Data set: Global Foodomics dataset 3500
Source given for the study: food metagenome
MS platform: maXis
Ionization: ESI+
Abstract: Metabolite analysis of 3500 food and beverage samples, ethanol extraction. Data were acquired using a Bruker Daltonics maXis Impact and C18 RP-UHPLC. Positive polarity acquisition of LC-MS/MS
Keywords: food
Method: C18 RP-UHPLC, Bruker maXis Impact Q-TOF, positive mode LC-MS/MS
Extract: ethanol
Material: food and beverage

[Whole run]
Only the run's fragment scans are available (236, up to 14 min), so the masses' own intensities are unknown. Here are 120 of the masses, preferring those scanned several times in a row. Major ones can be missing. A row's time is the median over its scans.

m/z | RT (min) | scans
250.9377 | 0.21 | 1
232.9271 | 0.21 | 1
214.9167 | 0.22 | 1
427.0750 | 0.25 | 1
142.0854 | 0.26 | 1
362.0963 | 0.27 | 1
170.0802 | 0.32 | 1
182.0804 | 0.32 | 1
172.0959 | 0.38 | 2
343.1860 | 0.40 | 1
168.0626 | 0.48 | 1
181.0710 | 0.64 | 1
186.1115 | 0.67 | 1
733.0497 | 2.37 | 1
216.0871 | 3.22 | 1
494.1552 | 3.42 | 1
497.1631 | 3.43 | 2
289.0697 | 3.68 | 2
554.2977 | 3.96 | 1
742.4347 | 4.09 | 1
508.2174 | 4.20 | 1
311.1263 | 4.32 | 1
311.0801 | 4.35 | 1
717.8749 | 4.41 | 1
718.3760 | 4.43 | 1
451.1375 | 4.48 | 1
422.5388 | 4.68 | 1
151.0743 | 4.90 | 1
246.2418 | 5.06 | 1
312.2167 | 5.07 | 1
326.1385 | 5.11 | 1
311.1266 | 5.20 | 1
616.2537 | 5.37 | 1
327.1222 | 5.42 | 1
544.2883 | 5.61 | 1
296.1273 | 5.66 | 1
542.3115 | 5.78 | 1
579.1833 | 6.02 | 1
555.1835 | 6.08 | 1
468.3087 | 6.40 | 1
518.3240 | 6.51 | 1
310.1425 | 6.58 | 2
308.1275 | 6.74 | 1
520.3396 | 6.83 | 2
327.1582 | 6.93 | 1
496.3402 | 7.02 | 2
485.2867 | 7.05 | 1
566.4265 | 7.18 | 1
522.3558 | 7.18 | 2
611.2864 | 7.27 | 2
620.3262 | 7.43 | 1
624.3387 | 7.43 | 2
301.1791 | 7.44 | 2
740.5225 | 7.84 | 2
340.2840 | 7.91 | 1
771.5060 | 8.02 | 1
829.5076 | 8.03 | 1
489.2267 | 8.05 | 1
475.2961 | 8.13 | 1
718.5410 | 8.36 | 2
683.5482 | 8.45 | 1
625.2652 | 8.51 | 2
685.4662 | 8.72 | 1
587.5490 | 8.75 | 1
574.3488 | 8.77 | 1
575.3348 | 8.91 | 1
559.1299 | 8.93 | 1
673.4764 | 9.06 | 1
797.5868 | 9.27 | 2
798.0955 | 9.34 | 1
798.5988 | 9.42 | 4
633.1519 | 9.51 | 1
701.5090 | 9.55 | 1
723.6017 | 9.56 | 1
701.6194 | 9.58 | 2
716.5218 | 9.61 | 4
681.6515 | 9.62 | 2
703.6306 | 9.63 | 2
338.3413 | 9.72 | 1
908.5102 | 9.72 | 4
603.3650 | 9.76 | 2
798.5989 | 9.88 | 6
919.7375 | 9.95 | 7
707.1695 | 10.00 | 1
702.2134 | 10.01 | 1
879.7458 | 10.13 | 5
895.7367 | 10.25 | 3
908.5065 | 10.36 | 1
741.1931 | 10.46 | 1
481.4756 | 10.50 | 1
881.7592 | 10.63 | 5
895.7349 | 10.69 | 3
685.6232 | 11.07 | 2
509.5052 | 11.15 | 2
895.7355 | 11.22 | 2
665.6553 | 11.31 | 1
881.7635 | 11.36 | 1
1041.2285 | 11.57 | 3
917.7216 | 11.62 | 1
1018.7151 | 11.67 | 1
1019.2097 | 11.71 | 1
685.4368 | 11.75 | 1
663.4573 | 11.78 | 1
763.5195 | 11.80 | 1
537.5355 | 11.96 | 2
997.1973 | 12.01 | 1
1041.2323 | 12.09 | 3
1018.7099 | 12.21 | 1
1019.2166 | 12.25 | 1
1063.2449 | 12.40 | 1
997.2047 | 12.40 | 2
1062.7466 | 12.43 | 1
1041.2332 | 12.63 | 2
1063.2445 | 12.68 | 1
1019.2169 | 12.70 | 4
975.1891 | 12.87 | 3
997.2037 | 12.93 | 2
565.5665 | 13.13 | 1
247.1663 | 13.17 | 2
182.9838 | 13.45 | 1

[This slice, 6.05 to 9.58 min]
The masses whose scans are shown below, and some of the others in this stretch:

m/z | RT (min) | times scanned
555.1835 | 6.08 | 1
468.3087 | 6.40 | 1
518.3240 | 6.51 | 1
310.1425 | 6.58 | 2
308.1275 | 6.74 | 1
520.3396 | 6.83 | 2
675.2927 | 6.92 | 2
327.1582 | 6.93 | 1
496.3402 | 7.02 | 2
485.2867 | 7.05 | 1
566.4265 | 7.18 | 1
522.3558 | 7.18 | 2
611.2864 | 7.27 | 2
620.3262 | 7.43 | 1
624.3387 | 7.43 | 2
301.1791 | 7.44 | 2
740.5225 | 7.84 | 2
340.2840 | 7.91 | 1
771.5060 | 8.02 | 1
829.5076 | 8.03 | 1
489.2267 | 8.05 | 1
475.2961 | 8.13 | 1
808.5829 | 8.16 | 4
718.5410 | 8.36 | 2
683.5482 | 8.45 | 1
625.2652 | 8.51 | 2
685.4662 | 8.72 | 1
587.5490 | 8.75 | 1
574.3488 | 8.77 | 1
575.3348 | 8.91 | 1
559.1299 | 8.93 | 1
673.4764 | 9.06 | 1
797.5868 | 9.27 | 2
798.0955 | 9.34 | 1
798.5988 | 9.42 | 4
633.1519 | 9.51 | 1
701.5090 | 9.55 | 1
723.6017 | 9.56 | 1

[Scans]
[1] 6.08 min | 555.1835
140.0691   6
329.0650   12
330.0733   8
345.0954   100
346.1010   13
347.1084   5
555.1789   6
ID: Formula candidates: C24H31N2O13+ 0.10. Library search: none.

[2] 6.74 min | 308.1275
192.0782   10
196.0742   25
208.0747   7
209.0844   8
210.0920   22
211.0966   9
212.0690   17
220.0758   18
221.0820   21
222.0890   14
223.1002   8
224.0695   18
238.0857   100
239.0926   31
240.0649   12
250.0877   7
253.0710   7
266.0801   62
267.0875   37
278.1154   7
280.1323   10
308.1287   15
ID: C19H18NO3+; most likely C19H17NO3 as [M+H]+. No structure assigned.
Peaks: 308.1287 = precursor; 280.1323 = C18H18NO2+ loss of CO; 278.1154 = C18H16NO2+ loss of CH2O; 267.0875 = C16H13NO3+•; 266.0801 = C16H12NO3+ loss of C3H6; 240.0649 = C14H10NO3+ loss of C5H8; 239.0926 = C15H13NO2+•; 238.0857 = C15H12NO2+ loss of C4H6O; 224.0695 = C14H10NO2+ loss of C5H8O; 222.0890 = C15H12NO+ loss of C4H6O2; 221.0820 = C15H11NO+•; 220.0758 = C15H10NO+ loss of C4H8O2; 212.0690 = C13H10NO2+ loss of C6H8O; 210.0920 = C14H12NO+ loss of C5H6O2; 208.0747 = C14H10NO+ loss of C5H8O2; 196.0742 = C13H10NO+ loss of C6H8O2; 192.0782 = C11H12O3+•

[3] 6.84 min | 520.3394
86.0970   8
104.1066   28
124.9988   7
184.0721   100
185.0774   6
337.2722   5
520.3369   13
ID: Level 3: LPC 18:2 | C26H50NO7P | [M+H]+.
Peaks: 520.3369 = precursor; 337.2722 = C21H37O3+ loss of C5H14NO4P; 184.0721 = C5H15NO4P+; 124.9988 = C2H6O4P+; 104.1066 = C5H14NO+; 86.0970 = C5H12N+

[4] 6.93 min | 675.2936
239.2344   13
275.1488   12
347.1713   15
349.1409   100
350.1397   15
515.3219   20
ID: Ion formula probably C40H44NaO8+.
Peaks: 347.1713 = C16H27O8+; 275.1488 = C13H23O6+; 239.2344 = C16H31O+

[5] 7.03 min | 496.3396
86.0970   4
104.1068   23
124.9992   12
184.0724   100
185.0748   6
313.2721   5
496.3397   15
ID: Fragments are those of a lysophosphatidylcholine. Mass fits LPC 16:0, C24H50NO7P, as [M+H]+.
Peaks: 496.3397 = precursor; 313.2721 = C19H37O3+ loss of C5H14NO4P; 184.0724 = C5H15NO4P+; 124.9992 = C2H6O4P+; 104.1068 = C5H14NO+; 86.0970 = C5H12N+

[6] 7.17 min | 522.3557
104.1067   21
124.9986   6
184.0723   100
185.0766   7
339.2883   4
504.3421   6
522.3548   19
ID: Fragments are those of a lysophosphatidylcholine. Mass fits LPC 18:1, C26H52NO7P, as [M+H]+.
Peaks: 522.3548 = precursor; 504.3421 = C26H51NO6P+ loss of H2O; 339.2883 = C21H39O3+ loss of C5H14NO4P; 184.0723 = C5H15NO4P+; 124.9986 = C2H6O4P+; 104.1067 = C5H14NO+

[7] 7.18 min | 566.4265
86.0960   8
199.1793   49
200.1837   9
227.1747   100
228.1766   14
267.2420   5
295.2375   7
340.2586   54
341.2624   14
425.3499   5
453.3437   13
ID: C30H56N5O5+; most likely C30H55N5O5 as [M+H]+. No structure assigned.
Peaks: 340.2586 = C18H34N3O3+; 295.2375 = C17H31N2O2+; 267.2420 = C16H31N2O+; 227.1747 = C12H23N2O2+; 199.1793 = C11H23N2O+; 86.0960 = C5H12N+
Ranked candidates for C30H55N5O5 [M+H]+: CC(C)CC1NC(=O)C(CC(C)C)NC(=O)C(CC(C)C)NC(=O)C(CC(C)C)NC(=O)C(CC(C)C)NC1=O: 19%; Viscumamide, CCC(C)C1NC(=O)C(CC(C)C)NC(=O)C(C(C)CC)NC(=O)C(CC(C)C)NC(=O)C(CC(C)C)NC1=O: 13%; Clavatustide C, CCC(C)C1NC(=O)C(CC(C)C)NC(=O)C(CC(C)C)NC(=O)C(CC(C)C)NC(=O)C(C(C)CC)NC1=O: 7%; Cyclo-(L-Ile-Leu-Leu-Leu-Leu), CCC(C)C1NC(=O)C(CC(C)C)NC(=O)C(CC(C)C)NC(=O)C(CC(C)C)NC(=O)C(CC(C)C)NC1=O: 7%; not listed: 54%

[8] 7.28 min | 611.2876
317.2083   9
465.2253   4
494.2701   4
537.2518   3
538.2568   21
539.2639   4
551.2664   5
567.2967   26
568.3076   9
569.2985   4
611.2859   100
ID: C35H39N4O6+; most likely C35H38N4O6 as [M+H]+. No structure assigned.
Peaks: 611.2859 = precursor; 567.2967 = C34H39N4O4+ loss of CO2; 551.2664 = C33H35N4O4+ loss of C2H4O2; 539.2639 = C32H35N4O4+ loss of C3H4O2; 538.2568 = C34H36NO5+ loss of CH3N3O; 537.2518 = C32H33N4O4+ loss of C3H6O2; 494.2701 = C33H36NO3+ loss of C2H3N3O3
Ranked candidates for C35H38N4O6 [M+H]+: CCC1c2cc3[nH]c4c(c3C)C(=O)C(C(=O)O)c4c3nc(cc4[nH]c(cc(n2)C1C)c(C(C)=O)c4C)C(C)C3CCC(=O)OC: 13%; C=Cc1c(C)c2cc3nc(c(CC(=O)O)c4[nH]c(c(C)c5nc(cc1[nH]2)C(C)=C5CC)c(C)c4C(=O)O)C(CCC(=O)O)C3C: 7%; C=Cc1c(C)c2cc3nc(c(CC(=O)OC)c4nc(cc5[nH]c(cc1[nH]2)c(C)c5CC)C(C)=C4C(=O)O)C(CCC(=O)O)C3C: 5%; C=CC1=C(C)c2cc3nc(c(CC(=O)O)c4[nH]c(cc5[nH]c(cc1n2)c(C)c5CC)c(C)c4C(=O)O)C(CCC(=O)O)C3CC: 4%; CCC1=C(C)C2=NC1=CC1=NC(=C(CC(=O)O)C3=NC(=CC4=NC(=C2)C(CC)=C4C)C(C)C3CCC(=O)OC)C(C(=O)O)=C1C (in silico): 3%; not listed: 68%

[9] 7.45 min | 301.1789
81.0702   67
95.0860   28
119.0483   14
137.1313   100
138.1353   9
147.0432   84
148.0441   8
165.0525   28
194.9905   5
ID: C19H25O3+; most likely C19H24O3 as [M+H]+. No structure assigned. Likely class: Cinnamic acids and derivatives.
Peaks: 147.0432 = C9H7O2+ loss of C10H18O; 137.1313 = C10H17+ loss of C9H8O3; 119.0483 = C8H7O+ loss of C11H18O2; 95.0860 = C7H11+; 81.0702 = C6H9+
Ranked candidates for C19H24O3 [M+H]+: CC1(C)C2CCC1(C)C(OC(=O)C=Cc1ccc(O)cc1)C2: 35%; CC12CCC(C(OC(=O)C=Cc3ccc(O)cc3)C1)C2(C)C: 17%; CC12CCC(C1)C(C)(C)C2OC(=O)C=Cc1ccc(O)cc1: 6%; not listed: 42%

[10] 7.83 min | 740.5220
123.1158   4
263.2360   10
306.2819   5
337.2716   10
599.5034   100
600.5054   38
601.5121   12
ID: Level 3: PE 36:4 | C41H74NO8P | [M+H]+. Sum composition; the individual chains are not resolved.
Peaks: 599.5034 = C39H67O4+ loss of C2H8NO4P; 337.2716 = C21H37O3+; 263.2360 = C18H31O+; 123.1158 = C9H15+

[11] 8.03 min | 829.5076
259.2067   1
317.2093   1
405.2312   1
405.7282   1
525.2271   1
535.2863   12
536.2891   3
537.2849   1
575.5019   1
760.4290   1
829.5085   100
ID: Ion formula probably C45H74NaO12+.
Peaks: 829.5085 = precursor; 525.2271 = C24H38NaO11+; 259.2067 = C18H27O+

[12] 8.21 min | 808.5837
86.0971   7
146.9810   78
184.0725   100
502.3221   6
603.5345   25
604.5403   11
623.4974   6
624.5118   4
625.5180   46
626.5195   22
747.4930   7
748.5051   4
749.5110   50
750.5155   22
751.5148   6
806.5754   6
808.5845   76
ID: A weak lead: PC 38:5, C46H82NO8P, [M+H]+. A better scan would help confirm this.
Peaks: 808.5845 = precursor; 749.5110 = C43H74O8P+ loss of C3H9N; 603.5345 = C39H71O4+; 184.0725 = C5H15NO4P+; 86.0971 = C5H12N+

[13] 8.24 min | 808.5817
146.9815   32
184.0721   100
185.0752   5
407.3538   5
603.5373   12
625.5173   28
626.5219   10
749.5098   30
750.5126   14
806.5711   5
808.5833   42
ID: A weak lead: PC 38:5, C46H82NO8P, [M+H]+. A better scan would help confirm this.
Peaks: 808.5833 = precursor; 749.5098 = C43H74O8P+ loss of C3H9N; 184.0721 = C5H15NO4P+

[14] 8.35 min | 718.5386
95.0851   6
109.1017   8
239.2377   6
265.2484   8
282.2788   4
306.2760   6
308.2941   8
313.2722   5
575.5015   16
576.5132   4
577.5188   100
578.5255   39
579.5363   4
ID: Fragments are those of a phosphatidylethanolamine. Mass fits PE 34:1, C39H76NO8P, as [M+H]+.
Peaks: 579.5363 = C37H71O4+ loss of C2H6NO4P; 578.5255 = C33H73NO4P+ loss of C6H4O4; 577.5188 = C37H69O4+ loss of C2H8NO4P; 576.5132 = C33H71NO4P+ loss of C6H6O4; 575.5015 = C37H67O4+; 313.2722 = C19H37O3+; 308.2941 = C20H38NO+; 306.2760 = C20H36NO+; 282.2788 = C18H36NO+; 239.2377 = C16H31O+; 109.1017 = C8H13+; 95.0851 = C7H11+

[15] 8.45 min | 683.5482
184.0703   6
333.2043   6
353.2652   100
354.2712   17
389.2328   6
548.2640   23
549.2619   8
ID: Ion formula probably C38H76NaO8+. A better scan would help confirm this.

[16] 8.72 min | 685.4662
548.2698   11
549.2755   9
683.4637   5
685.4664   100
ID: Ion formula probably C41H65O8+.

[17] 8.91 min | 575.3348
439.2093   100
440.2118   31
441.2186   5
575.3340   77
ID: Ion formula probably C34H48NaO6+.

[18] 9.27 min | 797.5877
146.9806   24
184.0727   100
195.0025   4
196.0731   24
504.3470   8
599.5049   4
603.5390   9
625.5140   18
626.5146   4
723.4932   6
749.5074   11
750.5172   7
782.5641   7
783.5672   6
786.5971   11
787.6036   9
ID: Ion formula probably C45H83NO8P+.

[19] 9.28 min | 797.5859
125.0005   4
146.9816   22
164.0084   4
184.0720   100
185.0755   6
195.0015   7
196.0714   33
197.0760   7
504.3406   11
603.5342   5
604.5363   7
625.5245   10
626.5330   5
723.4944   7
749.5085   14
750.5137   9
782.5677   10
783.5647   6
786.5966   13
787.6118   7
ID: Ion formula probably C45H83NO8P+.

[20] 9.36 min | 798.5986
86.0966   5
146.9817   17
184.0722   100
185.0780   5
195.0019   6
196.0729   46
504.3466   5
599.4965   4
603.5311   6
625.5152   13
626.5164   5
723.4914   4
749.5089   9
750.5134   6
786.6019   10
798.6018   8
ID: C45H85NO8P+; most likely C45H84NO8P as [M+H]+. No structure assigned.
Peaks: 798.6018 = precursor; 625.5152 = C34H74O7P+ loss of C11H11NO; 603.5311 = C39H71O4+ loss of C6H14NO4P; 504.3466 = C26H51NO6P+; 196.0729 = C6H15NO4P+; 184.0722 = C5H15NO4P+; 86.0966 = C5H12N+

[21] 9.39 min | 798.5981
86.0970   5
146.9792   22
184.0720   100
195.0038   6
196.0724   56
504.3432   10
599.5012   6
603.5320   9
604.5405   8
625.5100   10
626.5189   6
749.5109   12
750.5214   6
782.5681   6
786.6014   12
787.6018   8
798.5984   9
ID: C45H85NO8P+; most likely C45H84NO8P as [M+H]+. No structure assigned.
Peaks: 798.5984 = precursor; 782.5681 = C44H81NO8P+ loss of CH4; 625.5100 = C34H74O7P+ loss of C11H11NO; 603.5320 = C39H71O4+ loss of C6H14NO4P; 599.5012 = C39H67O4+; 504.3432 = C26H51NO6P+; 196.0724 = C6H15NO4P+; 195.0038 = C5H8O6P+; 184.0720 = C5H15NO4P+; 86.0970 = C5H12N+

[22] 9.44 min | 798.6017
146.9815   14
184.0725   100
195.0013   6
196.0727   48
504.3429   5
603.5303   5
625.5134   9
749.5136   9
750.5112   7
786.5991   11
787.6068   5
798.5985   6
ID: C45H85NO8P+; most likely C45H84NO8P as [M+H]+. No structure assigned.
Peaks: 798.5985 = precursor; 625.5134 = C34H74O7P+ loss of C11H11NO; 603.5303 = C39H71O4+ loss of C6H14NO4P; 504.3429 = C26H51NO6P+; 196.0727 = C6H15NO4P+; 184.0725 = C5H15NO4P+

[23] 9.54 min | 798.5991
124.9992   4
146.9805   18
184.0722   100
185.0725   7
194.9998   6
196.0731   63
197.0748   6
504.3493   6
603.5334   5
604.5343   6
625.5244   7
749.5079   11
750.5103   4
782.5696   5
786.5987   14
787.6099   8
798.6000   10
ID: C45H85NO8P+; most likely C45H84NO8P as [M+H]+. No structure assigned.
Peaks: 798.6000 = precursor; 782.5696 = C44H81NO8P+ loss of CH4; 603.5334 = C39H71O4+ loss of C6H14NO4P; 196.0731 = C6H15NO4P+; 184.0722 = C5H15NO4P+; 124.9992 = C2H6O4P+

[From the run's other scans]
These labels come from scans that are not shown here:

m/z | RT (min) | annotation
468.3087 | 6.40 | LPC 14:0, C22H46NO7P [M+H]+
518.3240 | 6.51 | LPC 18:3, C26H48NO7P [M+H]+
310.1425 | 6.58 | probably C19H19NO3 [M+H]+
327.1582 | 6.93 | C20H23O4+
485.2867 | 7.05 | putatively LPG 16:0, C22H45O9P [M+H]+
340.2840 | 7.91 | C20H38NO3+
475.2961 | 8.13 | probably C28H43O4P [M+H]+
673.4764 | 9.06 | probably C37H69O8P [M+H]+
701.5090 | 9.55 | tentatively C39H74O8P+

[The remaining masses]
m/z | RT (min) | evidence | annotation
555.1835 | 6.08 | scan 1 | not assigned
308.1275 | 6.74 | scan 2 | probably C19H17NO3 [M+H]+
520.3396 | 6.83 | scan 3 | LPC 18:2, C26H50NO7P [M+H]+
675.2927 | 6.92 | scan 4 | tentatively C40H44NaO8+
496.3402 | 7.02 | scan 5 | LPC 16:0, C24H50NO7P [M+H]+
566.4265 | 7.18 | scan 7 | probably C30H55N5O5 [M+H]+
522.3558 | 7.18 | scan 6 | LPC 18:1, C26H52NO7P [M+H]+
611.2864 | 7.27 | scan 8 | probably C35H38N4O6 [M+H]+
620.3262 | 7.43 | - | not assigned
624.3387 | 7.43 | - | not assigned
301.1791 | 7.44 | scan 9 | probably C19H24O3 [M+H]+
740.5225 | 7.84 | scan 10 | PE 36:4, C41H74NO8P [M+H]+
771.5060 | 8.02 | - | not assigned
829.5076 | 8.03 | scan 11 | tentatively C45H74NaO12+
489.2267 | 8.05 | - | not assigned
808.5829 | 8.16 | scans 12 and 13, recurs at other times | tentatively PC 38:5, C46H82NO8P [M+H]+ (perhaps background, or a peak's tail)
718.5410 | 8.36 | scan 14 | PE 34:1, C39H76NO8P [M+H]+
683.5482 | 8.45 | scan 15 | tentatively C38H76NaO8+
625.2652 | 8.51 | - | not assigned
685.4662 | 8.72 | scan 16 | tentatively C41H65O8+
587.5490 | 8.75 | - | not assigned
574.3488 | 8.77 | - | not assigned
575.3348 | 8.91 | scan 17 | tentatively C34H48NaO6+
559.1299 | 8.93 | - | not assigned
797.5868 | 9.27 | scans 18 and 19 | perhaps an isotope peak of C45H83NO8P+
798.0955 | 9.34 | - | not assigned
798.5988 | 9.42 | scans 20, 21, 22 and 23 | probably C45H84NO8P [M+H]+
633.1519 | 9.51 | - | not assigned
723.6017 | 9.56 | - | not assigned